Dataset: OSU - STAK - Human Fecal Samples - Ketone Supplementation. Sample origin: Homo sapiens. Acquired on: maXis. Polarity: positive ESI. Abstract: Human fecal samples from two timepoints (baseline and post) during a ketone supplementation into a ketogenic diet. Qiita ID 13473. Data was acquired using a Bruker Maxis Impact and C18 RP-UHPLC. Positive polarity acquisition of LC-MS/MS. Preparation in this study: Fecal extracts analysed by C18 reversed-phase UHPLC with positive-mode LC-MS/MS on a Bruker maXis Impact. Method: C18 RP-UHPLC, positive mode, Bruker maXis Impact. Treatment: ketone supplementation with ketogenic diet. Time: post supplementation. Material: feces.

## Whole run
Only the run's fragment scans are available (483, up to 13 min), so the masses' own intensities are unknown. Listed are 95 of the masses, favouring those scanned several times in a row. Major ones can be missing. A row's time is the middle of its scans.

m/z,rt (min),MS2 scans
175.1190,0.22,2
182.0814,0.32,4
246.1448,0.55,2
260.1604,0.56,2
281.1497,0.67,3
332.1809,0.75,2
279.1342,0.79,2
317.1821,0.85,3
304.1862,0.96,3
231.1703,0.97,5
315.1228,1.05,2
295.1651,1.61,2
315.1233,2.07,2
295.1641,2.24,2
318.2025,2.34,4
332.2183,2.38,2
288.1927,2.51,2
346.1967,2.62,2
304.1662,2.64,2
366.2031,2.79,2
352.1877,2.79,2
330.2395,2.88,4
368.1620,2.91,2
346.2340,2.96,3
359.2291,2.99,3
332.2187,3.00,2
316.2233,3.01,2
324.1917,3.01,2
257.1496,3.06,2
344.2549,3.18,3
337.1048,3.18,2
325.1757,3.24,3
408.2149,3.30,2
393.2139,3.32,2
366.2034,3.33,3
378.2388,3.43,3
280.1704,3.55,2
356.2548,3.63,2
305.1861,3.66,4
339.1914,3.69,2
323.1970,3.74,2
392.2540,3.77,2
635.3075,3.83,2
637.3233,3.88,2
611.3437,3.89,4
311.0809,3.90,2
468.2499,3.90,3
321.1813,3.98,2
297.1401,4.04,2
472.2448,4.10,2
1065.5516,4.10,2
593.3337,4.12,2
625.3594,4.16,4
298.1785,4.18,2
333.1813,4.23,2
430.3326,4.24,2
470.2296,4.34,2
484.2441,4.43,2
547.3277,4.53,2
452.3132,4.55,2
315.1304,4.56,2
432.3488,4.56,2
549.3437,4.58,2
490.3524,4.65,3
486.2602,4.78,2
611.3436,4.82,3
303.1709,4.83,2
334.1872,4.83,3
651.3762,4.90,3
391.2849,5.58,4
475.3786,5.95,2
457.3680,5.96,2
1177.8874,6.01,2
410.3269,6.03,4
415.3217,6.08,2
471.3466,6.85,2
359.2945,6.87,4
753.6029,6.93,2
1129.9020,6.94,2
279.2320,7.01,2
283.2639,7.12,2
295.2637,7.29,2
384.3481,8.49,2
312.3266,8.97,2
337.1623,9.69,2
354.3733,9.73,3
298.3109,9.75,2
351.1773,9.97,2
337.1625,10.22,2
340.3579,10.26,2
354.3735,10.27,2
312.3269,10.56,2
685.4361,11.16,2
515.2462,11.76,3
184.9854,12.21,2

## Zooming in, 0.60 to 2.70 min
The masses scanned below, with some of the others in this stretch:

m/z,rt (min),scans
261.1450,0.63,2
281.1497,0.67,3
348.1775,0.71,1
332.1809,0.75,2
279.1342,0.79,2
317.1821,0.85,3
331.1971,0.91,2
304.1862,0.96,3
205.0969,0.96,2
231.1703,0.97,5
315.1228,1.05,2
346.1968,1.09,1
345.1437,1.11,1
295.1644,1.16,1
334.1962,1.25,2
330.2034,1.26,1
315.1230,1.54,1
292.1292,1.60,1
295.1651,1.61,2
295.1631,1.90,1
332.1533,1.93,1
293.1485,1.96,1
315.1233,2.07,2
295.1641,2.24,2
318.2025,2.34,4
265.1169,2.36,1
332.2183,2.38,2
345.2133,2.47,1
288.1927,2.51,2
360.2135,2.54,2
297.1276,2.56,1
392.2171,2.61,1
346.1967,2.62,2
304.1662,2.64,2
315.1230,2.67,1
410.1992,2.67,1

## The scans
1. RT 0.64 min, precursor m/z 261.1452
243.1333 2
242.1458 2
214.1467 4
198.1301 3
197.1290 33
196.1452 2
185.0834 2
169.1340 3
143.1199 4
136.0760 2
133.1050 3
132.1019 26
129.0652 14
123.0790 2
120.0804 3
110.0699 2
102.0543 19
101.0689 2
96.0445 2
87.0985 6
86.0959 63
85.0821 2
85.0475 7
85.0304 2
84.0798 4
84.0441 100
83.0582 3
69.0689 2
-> Ion C11H21N2O5+, likely [M+H]+ of C11H20N2O5; structure open. Class: Carboxylic acids and derivatives.
Peaks:
- m/z 132.1019 C6H14NO2+
- m/z 129.0652 C5H9N2O2+
- m/z 102.0543 C4H8NO2+
- m/z 86.0959 C5H12N+
- m/z 84.0441 C4H6NO+
Possible structures for C11H20N2O5 [M+H]+ (probability):
- Glu-Leu, CC(C)CC(NC(=O)C(N)CCC(=O)O)C(=O)O: 0.50
- glutamylisoleucine, CCC(C)C(NC(=O)C(N)CCC(=O)O)C(=O)O: 0.04
- other: 0.46

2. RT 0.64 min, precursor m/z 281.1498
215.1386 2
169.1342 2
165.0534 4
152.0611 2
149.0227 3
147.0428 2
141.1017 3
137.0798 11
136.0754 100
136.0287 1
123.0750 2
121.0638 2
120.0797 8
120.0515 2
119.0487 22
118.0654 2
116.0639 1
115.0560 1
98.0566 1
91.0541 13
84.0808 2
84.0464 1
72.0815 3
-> Tentative: Tyrosyl-Valine (C14H20N2O4, [M+H]+), CC(C)C(NC(=O)C(N)Cc1ccc(O)cc1)C(=O)O, or a close isomer. Class: Carboxylic acids and derivatives.
Peaks:
- m/z 165.0534 C9H9O3+
- m/z 136.0754 C8H10NO+
- m/z 121.0638 C8H9O+
- m/z 119.0487 C8H7O+
- m/z 91.0541 C7H7+
- m/z 72.0815 C4H10N+

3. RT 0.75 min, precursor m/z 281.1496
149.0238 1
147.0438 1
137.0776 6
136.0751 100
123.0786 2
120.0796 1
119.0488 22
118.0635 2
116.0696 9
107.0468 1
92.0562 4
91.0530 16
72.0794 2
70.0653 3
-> C14H20N2O4, seen as [M+H]+. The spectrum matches Tyrosyl-Valine, CC(C)C(NC(=O)C(N)Cc1ccc(O)cc1)C(=O)O (MSI level 2). Class: Carboxylic acids and derivatives.
Peaks:
- m/z 136.0751 C8H10NO+ tyrosine immonium
- m/z 119.0488 C8H7O+
- m/z 116.0696 C5H10NO2+ (*NC(C(=O)O)C(C)C)
- m/z 91.0530 C7H7+ benzyl/tropylium
- m/z 70.0653 C4H8N+

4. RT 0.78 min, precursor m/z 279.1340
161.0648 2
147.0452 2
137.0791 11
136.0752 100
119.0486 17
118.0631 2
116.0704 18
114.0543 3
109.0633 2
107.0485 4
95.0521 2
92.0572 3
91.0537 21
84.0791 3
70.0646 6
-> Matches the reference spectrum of tyrosyl-proline. Formula C14H18N2O4, ion [M+H]+, structure NC(Cc1ccc(O)cc1)C(=O)N1CCCC1C(=O)O. (Organic acids and derivatives > Carboxylic acids and derivatives).
Peaks:
- m/z 136.0752 C8H10NO+ tyrosine immonium
- m/z 119.0486 C8H7O+
- m/z 116.0704 C5H10NO2+ (*N1CCCC1C(=O)O)
- m/z 114.0543 C5H8NO2+ (*N1CCCC1C(=O)O)
- m/z 91.0537 C7H7+ benzyl/tropylium
- m/z 70.0646 C4H8N+ pyrrolinium (proline/pyrrolidine immonium)

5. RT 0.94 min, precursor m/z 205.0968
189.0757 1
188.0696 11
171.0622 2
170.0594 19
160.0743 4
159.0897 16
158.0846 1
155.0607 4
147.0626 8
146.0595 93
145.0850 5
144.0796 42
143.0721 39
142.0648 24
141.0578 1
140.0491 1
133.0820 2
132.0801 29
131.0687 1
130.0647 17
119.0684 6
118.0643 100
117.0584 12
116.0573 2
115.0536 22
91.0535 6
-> Level 2: Tryptophan | C11H12N2O2 | [M+H]+ | NC(Cc1c[nH]c2ccccc12)C(=O)O. Belongs to Organoheterocyclic compounds / Indoles and derivatives.
Peaks:
- m/z 188.0696 C11H10NO2+ (NH3 lost)
- m/z 170.0594 C11H8NO+ (H2O + NH3 lost)
- m/z 146.0595 C9H8NO+ (C2H5NO lost)
- m/z 144.0796 C10H10N+ (CH3NO2 lost)
- m/z 143.0721 C10H9N+•
- m/z 142.0648 C10H8N+ (CH5NO2 lost)
- m/z 132.0801 C9H10N+ (*Cc1c[nH]c2ccccc12)
- m/z 130.0647 C9H8N+ indolylmethyl (quinolinium)
- m/z 118.0643 C8H8N+ (*c1c[nH]c2ccccc12)
- m/z 115.0536 C9H7+ (C2H6N2O2 lost)
- m/z 91.0535 C7H7+

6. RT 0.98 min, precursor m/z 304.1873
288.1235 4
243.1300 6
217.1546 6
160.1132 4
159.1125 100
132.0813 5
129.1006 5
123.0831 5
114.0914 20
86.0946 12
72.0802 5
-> Ion C13H26N3O5+, likely [M+H]+ of C13H25N3O5; structure open.
Peaks:
- m/z 217.1546 C10H21N2O3+ (C3H5NO2 lost)
- m/z 159.1125 C7H15N2O2+
- m/z 114.0914 C6H12NO+
- m/z 72.0802 C4H10N+
Possible structures for C13H25N3O5 [M+H]+ (probability):
- Ser-Val-Val, CC(C)C(NC(=O)C(NC(=O)C(N)CO)C(C)C)C(=O)O: 0.38
- other: 0.62

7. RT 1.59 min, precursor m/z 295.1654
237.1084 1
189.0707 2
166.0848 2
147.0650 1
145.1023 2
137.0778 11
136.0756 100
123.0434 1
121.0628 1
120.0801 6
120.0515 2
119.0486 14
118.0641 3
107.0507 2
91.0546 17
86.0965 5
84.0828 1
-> [M+H]+ of C15H22N2O4: H-Tyr-Leu-OH, CC(C)CC(NC(=O)C(N)Cc1ccc(O)cc1)C(=O)O, or an isomer much like it. Class: Carboxylic acids and derivatives.
Peaks:
- m/z 136.0756 C8H10NO+
- m/z 120.0801 C8H10N+
- m/z 119.0486 C8H7O+
- m/z 91.0546 C7H7+
- m/z 86.0965 C5H12N+
Possible structures for C15H22N2O4 [M+H]+ (probability):
- H-Tyr-Leu-OH, CC(C)CC(NC(=O)C(N)Cc1ccc(O)cc1)C(=O)O: 0.40
- H-Tyr-Ile-OH, CCC(C)C(NC(=O)C(N)Cc1ccc(O)cc1)C(=O)O: 0.09
- other: 0.51

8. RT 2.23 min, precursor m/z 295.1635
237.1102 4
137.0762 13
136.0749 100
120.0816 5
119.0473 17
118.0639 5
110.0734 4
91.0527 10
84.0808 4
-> [M+H]+ of C15H22N2O4: H-Tyr-Leu-OH, CC(C)CC(NC(=O)C(N)Cc1ccc(O)cc1)C(=O)O, or an isomer much like it. Class: Carboxylic acids and derivatives.
Peaks:
- m/z 237.1102 C13H17O4+ (C2H6N2 lost)
- m/z 136.0749 C8H10NO+
- m/z 118.0639 C8H8N+
- m/z 84.0808 C5H10N+
Possible structures for C15H22N2O4 [M+H]+ (probability):
- H-Tyr-Leu-OH, CC(C)CC(NC(=O)C(N)Cc1ccc(O)cc1)C(=O)O: 0.40
- H-Tyr-Ile-OH, CCC(C)C(NC(=O)C(N)Cc1ccc(O)cc1)C(=O)O: 0.09
- other: 0.51

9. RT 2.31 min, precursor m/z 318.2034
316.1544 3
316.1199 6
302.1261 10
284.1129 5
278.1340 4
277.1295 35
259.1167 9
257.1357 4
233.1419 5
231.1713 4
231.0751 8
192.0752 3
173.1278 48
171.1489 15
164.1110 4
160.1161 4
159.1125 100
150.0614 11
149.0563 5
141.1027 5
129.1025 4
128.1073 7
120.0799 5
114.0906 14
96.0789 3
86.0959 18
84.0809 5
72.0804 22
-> Ion C14H28N3O5+, likely [M+H]+ of C14H27N3O5; structure open. Class: Carboxylic acids and derivatives.
Peaks:
- m/z 173.1278 C8H17N2O2+
- m/z 171.1489 C9H19N2O+
- m/z 159.1125 C7H15N2O2+
- m/z 141.1027 C7H13N2O+
- m/z 129.1025 C6H13N2O+
- m/z 128.1073 C7H14NO+
- m/z 120.0799 C8H10N+
- m/z 114.0906 C6H12NO+
- m/z 86.0959 C5H12N+
- m/z 84.0809 C5H10N+
- m/z 72.0804 C4H10N+
Possible structures for C14H27N3O5 [M+H]+ (probability):
- Ser-Val-Leu, CC(C)CC(NC(=O)C(NC(=O)C(N)CO)C(C)C)C(=O)O: 0.08
- Ser-Val-Ile, CCC(C)C(NC(=O)C(NC(=O)C(N)CO)C(C)C)C(=O)O: 0.05
- Ser-Leu-Val, CC(C)CC(NC(=O)C(N)CO)C(=O)NC(C(=O)O)C(C)C: 0.03
- other: 0.84

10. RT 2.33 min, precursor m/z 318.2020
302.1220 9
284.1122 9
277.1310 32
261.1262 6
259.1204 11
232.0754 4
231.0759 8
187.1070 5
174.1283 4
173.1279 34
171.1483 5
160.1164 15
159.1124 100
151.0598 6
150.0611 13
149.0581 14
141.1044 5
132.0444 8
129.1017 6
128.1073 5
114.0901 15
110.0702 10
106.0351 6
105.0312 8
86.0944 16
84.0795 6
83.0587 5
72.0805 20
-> Ion C14H28N3O5+, likely [M+H]+ of C14H27N3O5; structure open. Class: Carboxylic acids and derivatives.
Peaks:
- m/z 187.1070 C8H15N2O3+
- m/z 173.1279 C8H17N2O2+
- m/z 171.1483 C9H19N2O+
- m/z 159.1124 C7H15N2O2+
- m/z 151.0598 C5H11O5+
- m/z 149.0581 C7H7N3O+•
- m/z 132.0444 C8H6NO+
- m/z 129.1017 C6H13N2O+
- m/z 128.1073 C7H14NO+
- m/z 114.0901 C6H12NO+
- m/z 110.0702 C5H8N3+
- m/z 84.0795 C5H10N+
- m/z 72.0805 C4H10N+
Possible structures for C14H27N3O5 [M+H]+ (probability):
- Ser-Val-Leu, CC(C)CC(NC(=O)C(NC(=O)C(N)CO)C(C)C)C(=O)O: 0.08
- Ser-Val-Ile, CCC(C)C(NC(=O)C(NC(=O)C(N)CO)C(C)C)C(=O)O: 0.05
- Ser-Leu-Val, CC(C)CC(NC(=O)C(N)CO)C(=O)NC(C(=O)O)C(C)C: 0.03
- other: 0.84

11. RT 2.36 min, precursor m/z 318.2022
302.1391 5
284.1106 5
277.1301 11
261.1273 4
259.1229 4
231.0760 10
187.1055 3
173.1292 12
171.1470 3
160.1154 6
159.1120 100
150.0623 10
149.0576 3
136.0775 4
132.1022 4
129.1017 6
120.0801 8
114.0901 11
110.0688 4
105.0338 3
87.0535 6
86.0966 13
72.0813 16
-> Ion C14H28N3O5+, likely [M+H]+ of C14H27N3O5; structure open. Class: Carboxylic acids and derivatives.
Peaks:
- m/z 159.1120 C7H15N2O2+
- m/z 129.1017 C6H13N2O+
- m/z 120.0801 C8H10N+
- m/z 114.0901 C6H12NO+
- m/z 86.0966 C5H12N+
- m/z 72.0813 C4H10N+
Possible structures for C14H27N3O5 [M+H]+ (probability):
- Ser-Val-Leu, CC(C)CC(NC(=O)C(NC(=O)C(N)CO)C(C)C)C(=O)O: 0.08
- Ser-Val-Ile, CCC(C)C(NC(=O)C(NC(=O)C(N)CO)C(C)C)C(=O)O: 0.05
- Ser-Leu-Val, CC(C)CC(NC(=O)C(N)CO)C(=O)NC(C(=O)O)C(C)C: 0.03
- other: 0.84

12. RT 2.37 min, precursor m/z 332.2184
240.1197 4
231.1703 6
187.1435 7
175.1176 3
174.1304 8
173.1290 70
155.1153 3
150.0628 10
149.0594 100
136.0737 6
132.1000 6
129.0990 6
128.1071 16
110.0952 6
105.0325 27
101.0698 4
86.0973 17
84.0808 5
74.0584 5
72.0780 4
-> Ion C15H30N3O5+, likely [M+H]+ of C15H29N3O5; structure open.
Peaks:
- m/z 231.1703 C11H23N2O3+
- m/z 187.1435 C9H19N2O2+
- m/z 149.0594 C9H9O2+
- m/z 128.1071 C7H14NO+
- m/z 110.0952 C7H12N+
- m/z 105.0325 C7H5O+
- m/z 101.0698 C4H9N2O+
- m/z 84.0808 C5H10N+
Possible structures for C15H29N3O5 [M+H]+ (probability):
- Thr-Val-Ile, CCC(C)C(NC(=O)C(NC(=O)C(N)C(C)O)C(C)C)C(=O)O: 0.09
- Thr-Val-Leu, CC(C)CC(NC(=O)C(NC(=O)C(N)C(C)O)C(C)C)C(=O)O: 0.04
- other: 0.87

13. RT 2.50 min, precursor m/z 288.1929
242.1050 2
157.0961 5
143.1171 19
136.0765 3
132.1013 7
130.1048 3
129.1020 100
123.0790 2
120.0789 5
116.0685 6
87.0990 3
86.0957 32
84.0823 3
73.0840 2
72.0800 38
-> Ion C13H26N3O4+, likely [M+H]+ of C13H25N3O4; structure open. Class: Carboxylic acids and derivatives.
Peaks:
- m/z 157.0961 C7H13N2O2+
- m/z 143.1171 C7H15N2O+
- m/z 132.1013 C6H14NO2+
- m/z 129.1020 C6H13N2O+
- m/z 86.0957 C5H12N+
- m/z 72.0800 C4H10N+
Possible structures for C13H25N3O4 [M+H]+ (probability):
- Gly-Val-Leu, CC(C)CC(NC(=O)C(NC(=O)CN)C(C)C)C(=O)O: 0.32
- Gly-Val-Ile, CCC(C)C(NC(=O)C(NC(=O)CN)C(C)C)C(=O)O: 0.07
- other: 0.61

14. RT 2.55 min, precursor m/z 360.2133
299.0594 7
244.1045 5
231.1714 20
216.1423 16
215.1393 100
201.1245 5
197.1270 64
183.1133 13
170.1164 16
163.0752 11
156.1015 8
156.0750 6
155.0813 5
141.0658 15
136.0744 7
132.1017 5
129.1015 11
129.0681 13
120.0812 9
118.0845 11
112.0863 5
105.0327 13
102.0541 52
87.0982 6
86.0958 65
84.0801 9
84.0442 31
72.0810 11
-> [M+H]+ of C16H29N3O6; a weak lead is Glu-Ile-Val, CCC(C)C(NC(=O)C(N)CCC(=O)O)C(=O)NC(C(=O)O)C(C)C or something close to it. Class: Polypeptides.
Peaks:
- m/z 231.1714 C14H21N3+•
- m/z 215.1393 C10H19N2O3+
- m/z 197.1270 C10H17N2O2+
- m/z 170.1164 C9H16NO2+
- m/z 163.0752 C10H11O2+
- m/z 156.1015 C8H14NO2+
- m/z 155.0813 C7H11N2O2+
- m/z 141.0658 C6H9N2O2+
- m/z 136.0744 C8H10NO+
- m/z 132.1017 C6H14NO2+
- m/z 129.1015 C6H13N2O+
- m/z 120.0812 C8H10N+
- m/z 112.0863 C5H10N3+
- m/z 105.0327 C7H5O+
- m/z 102.0541 C4H8NO2+
- m/z 86.0958 C5H12N+
- m/z 84.0801 C5H10N+
- m/z 84.0442 C4H6NO+
- m/z 72.0810 C4H10N+
Possible structures for C16H29N3O6 [M+H]+ (probability):
- Glu-Ile-Val, CCC(C)C(NC(=O)C(N)CCC(=O)O)C(=O)NC(C(=O)O)C(C)C: 0.34
- Glu-Leu-Val, CC(C)CC(NC(=O)C(N)CCC(=O)O)C(=O)NC(C(=O)O)C(C)C: 0.09
- other: 0.57

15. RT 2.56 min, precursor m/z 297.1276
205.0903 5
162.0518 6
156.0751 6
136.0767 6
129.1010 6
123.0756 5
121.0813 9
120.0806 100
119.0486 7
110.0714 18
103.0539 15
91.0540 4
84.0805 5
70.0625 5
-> [M+H]+ of C14H20N2O3S; a weak lead is H-Phe-Met-OH, CSCCC(NC(=O)C(N)Cc1ccccc1)C(=O)O or something close to it. Class: Carboxylic acids and derivatives.
Peaks:
- m/z 129.1010 C6H13N2O+
- m/z 123.0756 C3H11N2O3+
- m/z 120.0806 C8H10N+
- m/z 119.0486 C8H7O+
- m/z 103.0539 C8H7+
- m/z 91.0540 C7H7+
- m/z 84.0805 C5H10N+

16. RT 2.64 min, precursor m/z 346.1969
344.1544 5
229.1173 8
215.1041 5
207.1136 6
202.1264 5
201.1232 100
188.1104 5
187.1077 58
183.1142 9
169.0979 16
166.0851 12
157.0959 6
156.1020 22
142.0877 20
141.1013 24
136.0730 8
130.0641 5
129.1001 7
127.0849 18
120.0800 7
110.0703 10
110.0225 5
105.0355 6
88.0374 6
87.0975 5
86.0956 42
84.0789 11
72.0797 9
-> Ion C15H28N3O6+, likely [M+H]+ of C15H27N3O6; structure open.
Peaks:
- m/z 229.1173 C10H17N2O4+
- m/z 201.1232 C9H17N2O3+
- m/z 187.1077 C8H15N2O3+
- m/z 166.0851 C9H12NO2+
- m/z 157.0959 C7H13N2O2+
- m/z 156.1020 C8H14NO2+
- m/z 141.1013 C7H13N2O+
- m/z 130.0641 C9H8N+
- m/z 120.0800 C8H10N+
- m/z 110.0703 C5H8N3+
- m/z 110.0225 C5H4NO2+
- m/z 86.0956 C5H12N+
- m/z 72.0797 C4H10N+

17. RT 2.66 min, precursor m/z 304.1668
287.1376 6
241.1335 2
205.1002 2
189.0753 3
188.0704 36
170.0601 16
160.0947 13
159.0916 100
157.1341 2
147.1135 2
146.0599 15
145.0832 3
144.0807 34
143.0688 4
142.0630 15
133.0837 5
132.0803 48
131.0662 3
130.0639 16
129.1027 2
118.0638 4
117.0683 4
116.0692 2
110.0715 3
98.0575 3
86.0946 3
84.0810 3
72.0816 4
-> Likely tryptophylvaline, CC(C)C(NC(=O)C(N)Cc1c[nH]c2ccccc12)C(=O)O or a close isomer (C16H21N3O3, [M+H]+). Class: Carboxylic acids and derivatives.
Peaks:
- m/z 287.1376 C16H19N2O3+ (NH3 lost)
- m/z 188.0704 C11H10NO2+
- m/z 170.0601 C11H8NO+
- m/z 159.0916 C10H11N2+
- m/z 146.0599 C9H8NO+
- m/z 144.0807 C10H10N+
- m/z 132.0803 C9H10N+
- m/z 130.0639 C9H8N+
- m/z 118.0638 C8H8N+

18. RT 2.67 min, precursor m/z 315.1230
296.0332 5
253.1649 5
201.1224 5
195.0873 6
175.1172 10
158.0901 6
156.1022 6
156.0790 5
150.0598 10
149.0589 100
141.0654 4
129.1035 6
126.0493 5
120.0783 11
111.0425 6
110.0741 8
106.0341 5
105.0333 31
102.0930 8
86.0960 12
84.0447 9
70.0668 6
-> Fragments with one fitting formula: 86.0960 C5H12N+, 84.0447 C4H6NO+. No confident formula. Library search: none.

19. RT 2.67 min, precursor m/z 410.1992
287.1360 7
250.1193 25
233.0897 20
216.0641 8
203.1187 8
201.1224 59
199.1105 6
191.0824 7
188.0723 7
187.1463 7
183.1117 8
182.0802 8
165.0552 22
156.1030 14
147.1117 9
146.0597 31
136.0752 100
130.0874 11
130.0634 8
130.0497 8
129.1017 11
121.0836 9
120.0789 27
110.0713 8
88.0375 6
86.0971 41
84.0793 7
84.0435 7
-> Fragments with one fitting formula: 147.1117 C6H15N2O2+, 136.0752 C8H10NO+, 130.0497 C5H8NO3+, 84.0435 C4H6NO+. No confident formula. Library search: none.

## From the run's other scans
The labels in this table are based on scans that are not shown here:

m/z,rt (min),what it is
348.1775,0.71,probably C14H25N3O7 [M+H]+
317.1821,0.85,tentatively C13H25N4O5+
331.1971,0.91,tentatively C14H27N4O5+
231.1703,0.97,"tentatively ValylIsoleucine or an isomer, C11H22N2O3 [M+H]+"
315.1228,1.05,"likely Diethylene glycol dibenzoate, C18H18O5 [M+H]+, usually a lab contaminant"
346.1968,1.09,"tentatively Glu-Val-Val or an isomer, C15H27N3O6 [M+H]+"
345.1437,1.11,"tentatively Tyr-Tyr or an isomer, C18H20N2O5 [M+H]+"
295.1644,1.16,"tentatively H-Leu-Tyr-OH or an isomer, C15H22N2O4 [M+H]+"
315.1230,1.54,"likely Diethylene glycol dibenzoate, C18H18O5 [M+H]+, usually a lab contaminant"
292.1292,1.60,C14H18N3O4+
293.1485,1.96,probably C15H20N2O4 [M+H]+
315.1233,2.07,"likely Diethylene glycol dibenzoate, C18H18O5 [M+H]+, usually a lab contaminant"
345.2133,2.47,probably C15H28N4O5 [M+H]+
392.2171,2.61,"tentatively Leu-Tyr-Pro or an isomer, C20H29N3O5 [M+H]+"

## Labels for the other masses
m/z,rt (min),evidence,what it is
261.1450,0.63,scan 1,probably C11H20N2O5 [M+H]+
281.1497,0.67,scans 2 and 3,"putatively Tyrosyl-Valine, C14H20N2O4 [M+H]+"
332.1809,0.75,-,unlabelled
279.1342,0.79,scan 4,"putatively tyrosyl-proline, C14H18N2O4 [M+H]+"
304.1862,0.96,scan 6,probably C13H25N3O5 [M+H]+
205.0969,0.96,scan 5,"putatively Tryptophan, C11H12N2O2 [M+H]+"
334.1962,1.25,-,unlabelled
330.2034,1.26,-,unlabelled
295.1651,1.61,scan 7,"H-Tyr-Leu-OH or an isomer, C15H22N2O4 [M+H]+"
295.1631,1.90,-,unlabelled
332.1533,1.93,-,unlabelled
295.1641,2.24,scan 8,"H-Tyr-Leu-OH or an isomer, C15H22N2O4 [M+H]+"
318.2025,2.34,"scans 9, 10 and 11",probably C14H27N3O5 [M+H]+
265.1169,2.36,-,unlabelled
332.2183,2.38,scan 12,probably C15H29N3O5 [M+H]+
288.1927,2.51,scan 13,probably C13H25N3O4 [M+H]+
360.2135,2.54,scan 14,"tentatively Glu-Ile-Val or an isomer, C16H29N3O6 [M+H]+"
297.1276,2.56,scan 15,"tentatively H-Phe-Met-OH or an isomer, C14H20N2O3S [M+H]+"
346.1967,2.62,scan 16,probably C15H27N3O6 [M+H]+
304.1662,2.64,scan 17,"likely tryptophylvaline or an isomer, C16H21N3O3 [M+H]+"
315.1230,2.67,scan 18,unlabelled
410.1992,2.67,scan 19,unlabelled